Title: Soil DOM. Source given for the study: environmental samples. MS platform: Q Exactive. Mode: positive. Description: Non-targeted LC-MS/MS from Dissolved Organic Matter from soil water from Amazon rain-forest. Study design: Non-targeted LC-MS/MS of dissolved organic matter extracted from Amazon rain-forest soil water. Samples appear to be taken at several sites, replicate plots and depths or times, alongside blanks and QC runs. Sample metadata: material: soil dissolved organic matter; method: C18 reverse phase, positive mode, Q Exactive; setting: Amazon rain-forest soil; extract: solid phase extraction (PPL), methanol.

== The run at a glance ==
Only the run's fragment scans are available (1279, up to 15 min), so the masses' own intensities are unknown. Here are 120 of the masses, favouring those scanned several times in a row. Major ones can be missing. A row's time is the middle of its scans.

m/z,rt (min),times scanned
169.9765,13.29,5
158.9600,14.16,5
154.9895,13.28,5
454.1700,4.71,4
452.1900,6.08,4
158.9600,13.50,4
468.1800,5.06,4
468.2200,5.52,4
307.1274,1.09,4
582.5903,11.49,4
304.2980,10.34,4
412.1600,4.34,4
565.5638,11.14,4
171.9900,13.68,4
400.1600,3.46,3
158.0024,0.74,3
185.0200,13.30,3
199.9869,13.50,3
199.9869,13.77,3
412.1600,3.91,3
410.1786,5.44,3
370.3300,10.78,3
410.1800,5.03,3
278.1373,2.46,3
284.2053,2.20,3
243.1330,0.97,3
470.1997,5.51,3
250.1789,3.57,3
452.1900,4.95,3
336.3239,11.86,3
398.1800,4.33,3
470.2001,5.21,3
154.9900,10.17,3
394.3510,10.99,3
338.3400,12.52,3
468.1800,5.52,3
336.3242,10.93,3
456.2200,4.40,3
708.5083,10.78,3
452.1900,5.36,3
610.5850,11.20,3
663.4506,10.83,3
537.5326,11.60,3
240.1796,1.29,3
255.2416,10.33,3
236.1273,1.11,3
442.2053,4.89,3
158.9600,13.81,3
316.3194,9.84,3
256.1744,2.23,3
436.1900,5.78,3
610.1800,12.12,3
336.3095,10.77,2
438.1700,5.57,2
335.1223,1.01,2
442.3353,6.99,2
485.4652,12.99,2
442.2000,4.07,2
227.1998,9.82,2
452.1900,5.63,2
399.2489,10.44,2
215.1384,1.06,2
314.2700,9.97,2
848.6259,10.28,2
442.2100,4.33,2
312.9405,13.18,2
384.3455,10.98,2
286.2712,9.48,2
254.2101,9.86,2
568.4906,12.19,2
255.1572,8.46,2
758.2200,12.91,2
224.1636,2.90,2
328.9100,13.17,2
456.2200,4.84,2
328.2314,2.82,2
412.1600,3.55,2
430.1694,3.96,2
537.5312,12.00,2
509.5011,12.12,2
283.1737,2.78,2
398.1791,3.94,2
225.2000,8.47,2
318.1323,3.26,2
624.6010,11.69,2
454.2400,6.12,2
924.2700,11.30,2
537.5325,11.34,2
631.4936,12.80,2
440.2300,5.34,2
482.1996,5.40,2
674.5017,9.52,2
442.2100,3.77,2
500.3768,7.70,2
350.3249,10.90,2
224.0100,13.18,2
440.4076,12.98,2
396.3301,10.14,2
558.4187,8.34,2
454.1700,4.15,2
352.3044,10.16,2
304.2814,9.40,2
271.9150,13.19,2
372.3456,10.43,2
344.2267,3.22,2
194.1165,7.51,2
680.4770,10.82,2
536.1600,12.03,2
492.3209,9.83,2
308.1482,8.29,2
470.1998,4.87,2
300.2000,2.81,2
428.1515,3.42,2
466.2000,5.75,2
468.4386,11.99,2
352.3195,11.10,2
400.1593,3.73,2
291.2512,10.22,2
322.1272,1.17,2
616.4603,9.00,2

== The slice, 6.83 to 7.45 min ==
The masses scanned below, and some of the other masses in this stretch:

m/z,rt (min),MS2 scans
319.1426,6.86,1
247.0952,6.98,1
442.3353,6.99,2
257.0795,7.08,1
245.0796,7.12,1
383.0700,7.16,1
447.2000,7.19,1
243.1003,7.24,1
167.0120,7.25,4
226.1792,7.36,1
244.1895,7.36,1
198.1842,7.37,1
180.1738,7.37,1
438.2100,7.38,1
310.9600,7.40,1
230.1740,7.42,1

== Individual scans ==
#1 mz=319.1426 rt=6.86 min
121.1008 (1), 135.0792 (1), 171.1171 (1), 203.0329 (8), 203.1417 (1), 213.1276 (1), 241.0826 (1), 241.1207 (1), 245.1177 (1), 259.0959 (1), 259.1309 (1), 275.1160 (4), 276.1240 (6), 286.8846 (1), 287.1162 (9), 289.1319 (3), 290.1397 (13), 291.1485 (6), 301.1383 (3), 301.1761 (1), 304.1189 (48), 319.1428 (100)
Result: Composition C20H19N2O2+; not identified further. Confidence 1.00.
Fragment ions:
- 275.1160: C18H15N2O+ loss of C2H4O
- 276.1240: C18H16N2O+•
- 287.1162: C19H15N2O+ loss of CH4O
- 289.1319: C19H17N2O+ loss of CH2O
- 290.1397: C19H18N2O+•
- 291.1485: C19H19N2O+ loss of CO
- 304.1189: C19H16N2O2+•
- 319.1428: precursor

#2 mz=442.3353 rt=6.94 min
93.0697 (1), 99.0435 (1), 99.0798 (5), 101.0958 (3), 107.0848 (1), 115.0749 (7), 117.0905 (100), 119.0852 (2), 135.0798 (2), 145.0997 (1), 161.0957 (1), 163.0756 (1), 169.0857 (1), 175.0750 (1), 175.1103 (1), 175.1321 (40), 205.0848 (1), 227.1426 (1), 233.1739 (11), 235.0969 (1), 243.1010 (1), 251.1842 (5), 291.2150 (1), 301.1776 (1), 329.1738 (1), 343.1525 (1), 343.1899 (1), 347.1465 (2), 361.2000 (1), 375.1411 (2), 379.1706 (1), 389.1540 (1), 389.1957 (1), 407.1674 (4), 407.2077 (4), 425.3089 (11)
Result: Likely PPG (7), CC(O)COC(C)COC(C)COC(C)COC(C)COC(C)COC(C)CO (C21H44O8, [M+NH4]+). Confidence 0.75. Class: Organooxygen compounds.
Fragment ions:
- 99.0798: C6H11O+
- 115.0749: C6H11O2+
- 117.0905: C6H13O2+
- 175.1321: C9H19O3+
- 233.1739: C12H25O4+
- 251.1842: C12H27O5+
- 425.3089: C21H45O8+ loss of NH3
Candidates for C21H44O8 [M+NH4]+, with the chance of each:
- PPG (7), CC(O)COC(C)COC(C)COC(C)COC(C)COC(C)COC(C)CO, p=75%
- CC(O)COCC(C)OCC(C)OCC(C)OCC(C)OCC(C)OCC(C)O, p=4%
- something else, p=21%

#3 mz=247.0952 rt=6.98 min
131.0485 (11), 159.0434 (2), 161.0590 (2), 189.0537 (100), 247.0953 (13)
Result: [M+H]+ of C14H14O4; a weak lead is 7-methoxy-8-(3-oxobutyl)chromen-2-one, COc1ccc2ccc(=O)oc2c1CCC(C)=O or something close to it. Confidence 0.51. Class: Coumarins and derivatives.
Fragment ions:
- 131.0485: C9H7O+
- 189.0537: C11H9O3+ loss of C3H6O
- 247.0953: precursor
Candidates for C14H14O4 [M+H]+, with the chance of each:
- 7-methoxy-8-(3-oxobutyl)chromen-2-one, COc1ccc2ccc(=O)oc2c1CCC(C)=O, p=42%
- something else, p=58%

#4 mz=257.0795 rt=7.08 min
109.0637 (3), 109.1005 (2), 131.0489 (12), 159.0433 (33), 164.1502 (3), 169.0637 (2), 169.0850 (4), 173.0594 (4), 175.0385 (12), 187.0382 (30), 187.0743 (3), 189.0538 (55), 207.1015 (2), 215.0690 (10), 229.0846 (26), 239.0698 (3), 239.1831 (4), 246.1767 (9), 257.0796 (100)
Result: Composition C15H13O4+; not identified further. Confidence 1.00. Class: Coumarins and derivatives.
Fragment ions:
- 109.0637: C7H9O+
- 131.0489: C9H7O+
- 159.0433: C10H7O2+ loss of C5H6O2
- 169.0637: C12H9O+ loss of C3H4O3
- 173.0594: C11H9O2+ loss of C4H4O2
- 175.0385: C10H7O3+ loss of C5H6O
- 187.0382: C11H7O3+ loss of C4H6O
- 187.0743: C12H11O2+ loss of C3H2O2
- 189.0538: C11H9O3+ loss of C4H4O
- 215.0690: C13H11O3+ loss of C2H2O
- 229.0846: C14H13O3+ loss of CO
- 239.0698: C15H11O3+ loss of H2O
- 257.0796: precursor

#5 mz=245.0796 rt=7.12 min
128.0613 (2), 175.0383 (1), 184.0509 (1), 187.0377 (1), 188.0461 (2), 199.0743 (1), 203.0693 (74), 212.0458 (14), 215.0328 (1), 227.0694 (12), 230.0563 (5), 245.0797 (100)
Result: Ion C14H13O4+, likely [M+H]+ of C14H12O4; structure open. Confidence 0.94.
Fragment ions:
- 203.0693: C12H11O3+ loss of C2H2O
- 212.0458: C13H8O3+•
- 227.0694: C14H11O3+ loss of H2O
- 245.0797: precursor

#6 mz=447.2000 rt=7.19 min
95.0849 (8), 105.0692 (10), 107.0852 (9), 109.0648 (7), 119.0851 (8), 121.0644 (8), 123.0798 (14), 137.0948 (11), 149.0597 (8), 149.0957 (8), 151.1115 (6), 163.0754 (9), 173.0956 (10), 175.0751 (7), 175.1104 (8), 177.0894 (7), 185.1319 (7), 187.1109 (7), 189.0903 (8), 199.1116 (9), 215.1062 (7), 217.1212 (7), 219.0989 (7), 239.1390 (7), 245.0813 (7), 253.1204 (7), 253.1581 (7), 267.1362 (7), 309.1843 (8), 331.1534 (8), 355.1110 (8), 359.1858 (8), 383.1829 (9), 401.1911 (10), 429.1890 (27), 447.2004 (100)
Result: Tentative composition C24H31O8+. Confidence 0.70.
Fragment ions:
- 95.0849: C7H11+
- 105.0692: C8H9+
- 107.0852: C8H11+
- 109.0648: C7H9O+
- 119.0851: C9H11+
- 121.0644: C8H9O+
- 123.0798: C8H11O+
- 137.0948: C9H13O+
- 149.0597: C9H9O2+
- 149.0957: C10H13O+
- 151.1115: C10H15O+
- 163.0754: C10H11O2+
- 173.0956: C12H13O+
- 175.0751: C11H11O2+
- 175.1104: C12H15O+
- 177.0894: C11H13O2+
- 185.1319: C14H17+
- 187.1109: C13H15O+
- 189.0903: C12H13O2+
- 199.1116: C14H15O+
- 215.1062: C14H15O2+
- 217.1212: C14H17O2+
- 253.1204: C17H17O2+
- 253.1581: C18H21O+
- 267.1362: C18H19O2+
- 309.1843: C21H25O2+
- 331.1534: C19H23O5+
- 383.1829: C23H27O5+ loss of CH2O2 + H2O
- 429.1890: C24H29O7+ loss of H2O
- 447.2004: precursor

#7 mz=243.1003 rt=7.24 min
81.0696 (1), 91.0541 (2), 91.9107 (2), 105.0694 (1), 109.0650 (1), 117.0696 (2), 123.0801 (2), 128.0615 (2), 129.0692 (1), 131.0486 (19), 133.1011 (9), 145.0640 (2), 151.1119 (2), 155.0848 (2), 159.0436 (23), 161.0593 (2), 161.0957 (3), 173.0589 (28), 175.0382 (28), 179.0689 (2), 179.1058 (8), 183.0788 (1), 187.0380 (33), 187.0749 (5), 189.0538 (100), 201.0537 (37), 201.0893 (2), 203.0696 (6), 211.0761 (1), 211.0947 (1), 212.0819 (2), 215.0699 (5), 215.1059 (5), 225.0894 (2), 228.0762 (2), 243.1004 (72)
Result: Composition C15H15O3+; not identified further. Confidence 1.00. Class: Coumarins and derivatives.
Fragment ions:
- 131.0486: C9H7O+
- 159.0436: C10H7O2+ loss of C5H8O
- 173.0589: C11H9O2+ loss of C4H6O
- 175.0382: C10H7O3+ loss of C5H8
- 187.0380: C11H7O3+ loss of C4H8
- 187.0749: C12H11O2+ loss of C3H4O
- 189.0538: C11H9O3+ loss of C4H6
- 201.0537: C12H9O3+ loss of C3H6
- 203.0696: C12H11O3+ loss of C3H4
- 215.0699: C13H11O3+ loss of C2H4
- 215.1059: C14H15O2+ loss of CO
- 243.1004: precursor

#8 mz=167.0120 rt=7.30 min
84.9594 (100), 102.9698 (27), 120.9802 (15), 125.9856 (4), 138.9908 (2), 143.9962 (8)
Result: Reads as inorganic or metal-containing ion. Confidence 0.80.

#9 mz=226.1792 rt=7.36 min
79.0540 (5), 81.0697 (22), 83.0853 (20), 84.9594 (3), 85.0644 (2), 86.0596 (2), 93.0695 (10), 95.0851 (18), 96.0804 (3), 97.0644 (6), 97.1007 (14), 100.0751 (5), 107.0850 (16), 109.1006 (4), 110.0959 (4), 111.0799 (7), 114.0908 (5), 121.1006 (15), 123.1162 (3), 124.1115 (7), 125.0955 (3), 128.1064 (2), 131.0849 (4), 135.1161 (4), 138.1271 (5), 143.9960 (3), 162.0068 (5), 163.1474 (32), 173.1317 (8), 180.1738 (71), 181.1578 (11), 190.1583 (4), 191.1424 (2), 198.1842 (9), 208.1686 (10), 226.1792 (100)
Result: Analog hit: Brassylic acid | O=C(O)CCCCCCCCCCCC(=O)O | [M+H-H2O]+ | delta -0.9840 | +HN -O. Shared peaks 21, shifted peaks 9. That gives C13H24NO2+. The formula is firmer than the structure.
Fragment ions:
- 79.0540: C6H7+
- 81.0697: C6H9+
- 83.0853: C6H11+
- 85.0644: C5H9O+
- 93.0695: C7H9+
- 95.0851: C7H11+
- 96.0804: C6H10N+
- 97.0644: C6H9O+
- 97.1007: C7H13+
- 100.0751: C5H10NO+
- 107.0850: C8H11+
- 109.1006: C8H13+
- 110.0959: C7H12N+
- 111.0799: C7H11O+
- 114.0908: C6H12NO+
- 121.1006: C9H13+
- 123.1162: C9H15+
- 124.1115: C8H14N+
- 125.0955: C8H13O+
- 128.1064: C7H14NO+ loss of C6H10O
- 131.0849: C10H11+
- 135.1161: C10H15+ loss of C3H9NO2
- 138.1271: C9H16N+ loss of C4H8O2
- 163.1474: C12H19+ loss of CH5NO2
- 173.1317: C13H17+ loss of 2 H2O + NH3
- 180.1738: C12H22N+ loss of CH2O2
- 181.1578: C12H21O+ loss of CH3NO
- 190.1583: C13H20N+ loss of 2 H2O
- 191.1424: C13H19O+ loss of H2O + NH3
- 208.1686: C13H22NO+ loss of H2O
- 226.1792: precursor

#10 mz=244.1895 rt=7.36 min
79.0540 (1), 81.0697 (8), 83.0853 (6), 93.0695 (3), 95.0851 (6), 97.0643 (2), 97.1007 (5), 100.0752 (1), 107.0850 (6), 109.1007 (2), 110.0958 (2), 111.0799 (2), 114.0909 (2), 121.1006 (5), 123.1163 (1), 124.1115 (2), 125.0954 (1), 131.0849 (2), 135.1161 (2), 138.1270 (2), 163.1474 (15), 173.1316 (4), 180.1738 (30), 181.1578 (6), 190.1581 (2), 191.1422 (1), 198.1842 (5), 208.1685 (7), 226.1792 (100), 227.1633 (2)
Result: Ion C13H26NO3+, likely [M+H]+ of C13H25NO3; structure open. Confidence 0.99. Class: Fatty Acyls.
Fragment ions:
- 81.0697: C6H9+
- 83.0853: C6H11+
- 95.0851: C7H11+
- 97.1007: C7H13+
- 107.0850: C8H11+
- 121.1006: C9H13+
- 163.1474: C12H19+
- 173.1316: C13H17+
- 180.1738: C12H22N+ loss of CH2O2 + H2O
- 181.1578: C12H21O+ loss of CH5NO2
- 198.1842: C12H24NO+ loss of CH2O2
- 208.1685: C13H22NO+ loss of 2 H2O
- 226.1792: C13H24NO2+ loss of H2O
Candidates for C13H25NO3 [M+H]+, with the chance of each:
- 13-amino-13-oxotridecanoic acid, NC(=O)CCCCCCCCCCCC(=O)O (in silico), p=21%
- something else, p=79%

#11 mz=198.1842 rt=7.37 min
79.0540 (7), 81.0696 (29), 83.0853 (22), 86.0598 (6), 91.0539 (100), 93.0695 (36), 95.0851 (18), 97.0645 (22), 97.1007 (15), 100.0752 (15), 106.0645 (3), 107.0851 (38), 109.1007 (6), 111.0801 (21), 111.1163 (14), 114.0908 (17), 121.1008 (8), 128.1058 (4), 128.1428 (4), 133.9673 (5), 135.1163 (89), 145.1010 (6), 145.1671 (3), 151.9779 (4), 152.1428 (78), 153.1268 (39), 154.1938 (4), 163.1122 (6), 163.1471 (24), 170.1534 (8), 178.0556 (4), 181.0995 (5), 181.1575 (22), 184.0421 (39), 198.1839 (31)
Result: Composition C12H24NO+; not identified further. Confidence 0.99.
Fragment ions:
- 79.0540: C6H7+
- 81.0696: C6H9+
- 83.0853: C6H11+
- 86.0598: C4H8NO+
- 91.0539: C7H7+
- 93.0695: C7H9+
- 95.0851: C7H11+
- 97.0645: C6H9O+
- 97.1007: C7H13+
- 100.0752: C5H10NO+ loss of C7H14
- 107.0851: C8H11+
- 109.1007: C8H13+ loss of C4H11NO
- 111.0801: C7H11O+ loss of C5H13N
- 111.1163: C8H15+ loss of C4H9NO
- 114.0908: C6H12NO+ loss of C6H12
- 121.1008: C9H13+
- 128.1428: C8H18N+ loss of C4H6O
- 135.1163: C10H15+
- 152.1428: C10H18N+ loss of C2H6O
- 153.1268: C10H17O+ loss of C2H7N
- 163.1471: C12H19+ loss of H2O + NH3
- 170.1534: C10H20NO+ loss of C2H4
- 181.1575: C12H21O+ loss of NH3
- 198.1839: precursor

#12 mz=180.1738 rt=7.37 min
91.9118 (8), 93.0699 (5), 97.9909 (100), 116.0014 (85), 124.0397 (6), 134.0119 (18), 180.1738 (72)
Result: Tentative composition C12H22N+. Possibly formed in the source. Much of the strong signal is not assigned to this ion.

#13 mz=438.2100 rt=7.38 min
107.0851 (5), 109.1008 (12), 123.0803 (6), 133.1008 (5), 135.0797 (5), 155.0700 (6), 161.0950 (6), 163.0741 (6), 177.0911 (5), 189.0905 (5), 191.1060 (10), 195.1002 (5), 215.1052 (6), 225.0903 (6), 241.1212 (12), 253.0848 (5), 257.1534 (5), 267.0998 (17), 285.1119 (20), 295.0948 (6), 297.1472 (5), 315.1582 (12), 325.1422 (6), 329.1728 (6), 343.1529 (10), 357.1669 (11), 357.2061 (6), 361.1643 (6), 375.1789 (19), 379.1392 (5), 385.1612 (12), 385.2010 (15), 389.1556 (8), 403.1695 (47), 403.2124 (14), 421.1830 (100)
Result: Ion C22H32NO8+, likely [M+NH4]+ of C22H28O8; structure open. Confidence 0.81.
Fragment ions:
- 107.0851: C8H11+
- 109.1008: C8H13+
- 123.0803: C8H11O+
- 133.1008: C10H13+
- 135.0797: C9H11O+
- 155.0700: C8H11O3+
- 161.0950: C11H13O+
- 163.0741: C10H11O2+
- 177.0911: C11H13O2+
- 189.0905: C12H13O2+
- 191.1060: C12H15O2+
- 195.1002: C11H15O3+
- 215.1052: C14H15O2+
- 225.0903: C15H13O2+
- 241.1212: C16H17O2+
- 257.1534: C17H21O2+
- 297.1472: C19H21O3+
- 315.1582: C19H23O4+
- 325.1422: C20H21O4+
- 329.1728: C20H25O4+
- 343.1529: C20H23O5+
- 357.1669: C21H25O5+
- 375.1789: C21H27O6+ loss of CH5NO2
- 421.1830: C22H29O8+ loss of NH3

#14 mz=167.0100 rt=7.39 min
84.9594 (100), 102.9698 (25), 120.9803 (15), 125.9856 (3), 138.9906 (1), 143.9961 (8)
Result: Likely calcium adduct ion: CaC3H8N2O2Na+. Confidence 0.86.

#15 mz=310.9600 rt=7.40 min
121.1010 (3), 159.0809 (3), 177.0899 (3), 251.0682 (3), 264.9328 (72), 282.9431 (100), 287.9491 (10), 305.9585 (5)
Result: Reads as inorganic or metal-containing ion. Confidence 0.80.

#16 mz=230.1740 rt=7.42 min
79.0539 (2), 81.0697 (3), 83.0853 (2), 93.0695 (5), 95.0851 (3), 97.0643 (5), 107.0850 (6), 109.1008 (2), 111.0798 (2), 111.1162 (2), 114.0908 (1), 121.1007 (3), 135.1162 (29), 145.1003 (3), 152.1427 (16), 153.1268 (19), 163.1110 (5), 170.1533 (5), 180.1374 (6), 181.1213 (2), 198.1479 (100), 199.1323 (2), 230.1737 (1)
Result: Ion C12H24NO3+, likely [M+H]+ of C12H23NO3; structure open. Confidence 1.00. Class: Fatty Acyls.
Fragment ions:
- 93.0695: C7H9+
- 97.0643: C6H9O+
- 107.0850: C8H11+
- 135.1162: C10H15+
- 152.1427: C10H18N+ loss of C2H6O3
- 153.1268: C10H17O+ loss of C2H7NO2
- 163.1110: C11H15O+
- 170.1533: C10H20NO+ loss of C2H4O2
- 180.1374: C11H18NO+
- 198.1479: C11H20NO2+ loss of CH4O
- 230.1737: precursor

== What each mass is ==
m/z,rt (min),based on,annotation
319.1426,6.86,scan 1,C20H19N2O2+
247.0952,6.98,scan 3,"tentatively 7-methoxy-8-(3-oxobutyl)chromen-2-one or an isomer, C14H14O4 [M+H]+"
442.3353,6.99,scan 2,"likely PPG (7), C21H44O8 [M+NH4]+, usually a lab contaminant"
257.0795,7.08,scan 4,C15H13O4+
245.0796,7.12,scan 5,probably C14H12O4 [M+H]+
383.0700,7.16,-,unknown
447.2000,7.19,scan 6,tentatively C24H31O8+
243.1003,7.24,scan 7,C15H15O3+
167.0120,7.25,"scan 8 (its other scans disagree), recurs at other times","probably an inorganic or metal-containing ion (perhaps background, or a peak's tail)"
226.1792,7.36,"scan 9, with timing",probably [M+H-H2O]+ of the molecule that gives 244.1895 (C13H25NO3)
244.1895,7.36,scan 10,probably C13H25NO3 [M+H]+
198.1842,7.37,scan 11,C12H24NO+
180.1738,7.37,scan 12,tentatively C12H22N+ (the spectrum may be mixed)
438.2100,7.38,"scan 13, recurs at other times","probably C22H28O8 [M+NH4]+ (perhaps background, or a peak's tail)"
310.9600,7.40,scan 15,probably an inorganic or metal-containing ion
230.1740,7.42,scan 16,probably C12H23NO3 [M+H]+

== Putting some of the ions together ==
- At 7.36 min, 2 masses probably come from one molecule, C13H25NO3: 244.1895 [M+H]+ and 226.1792 [M+H-H2O]+.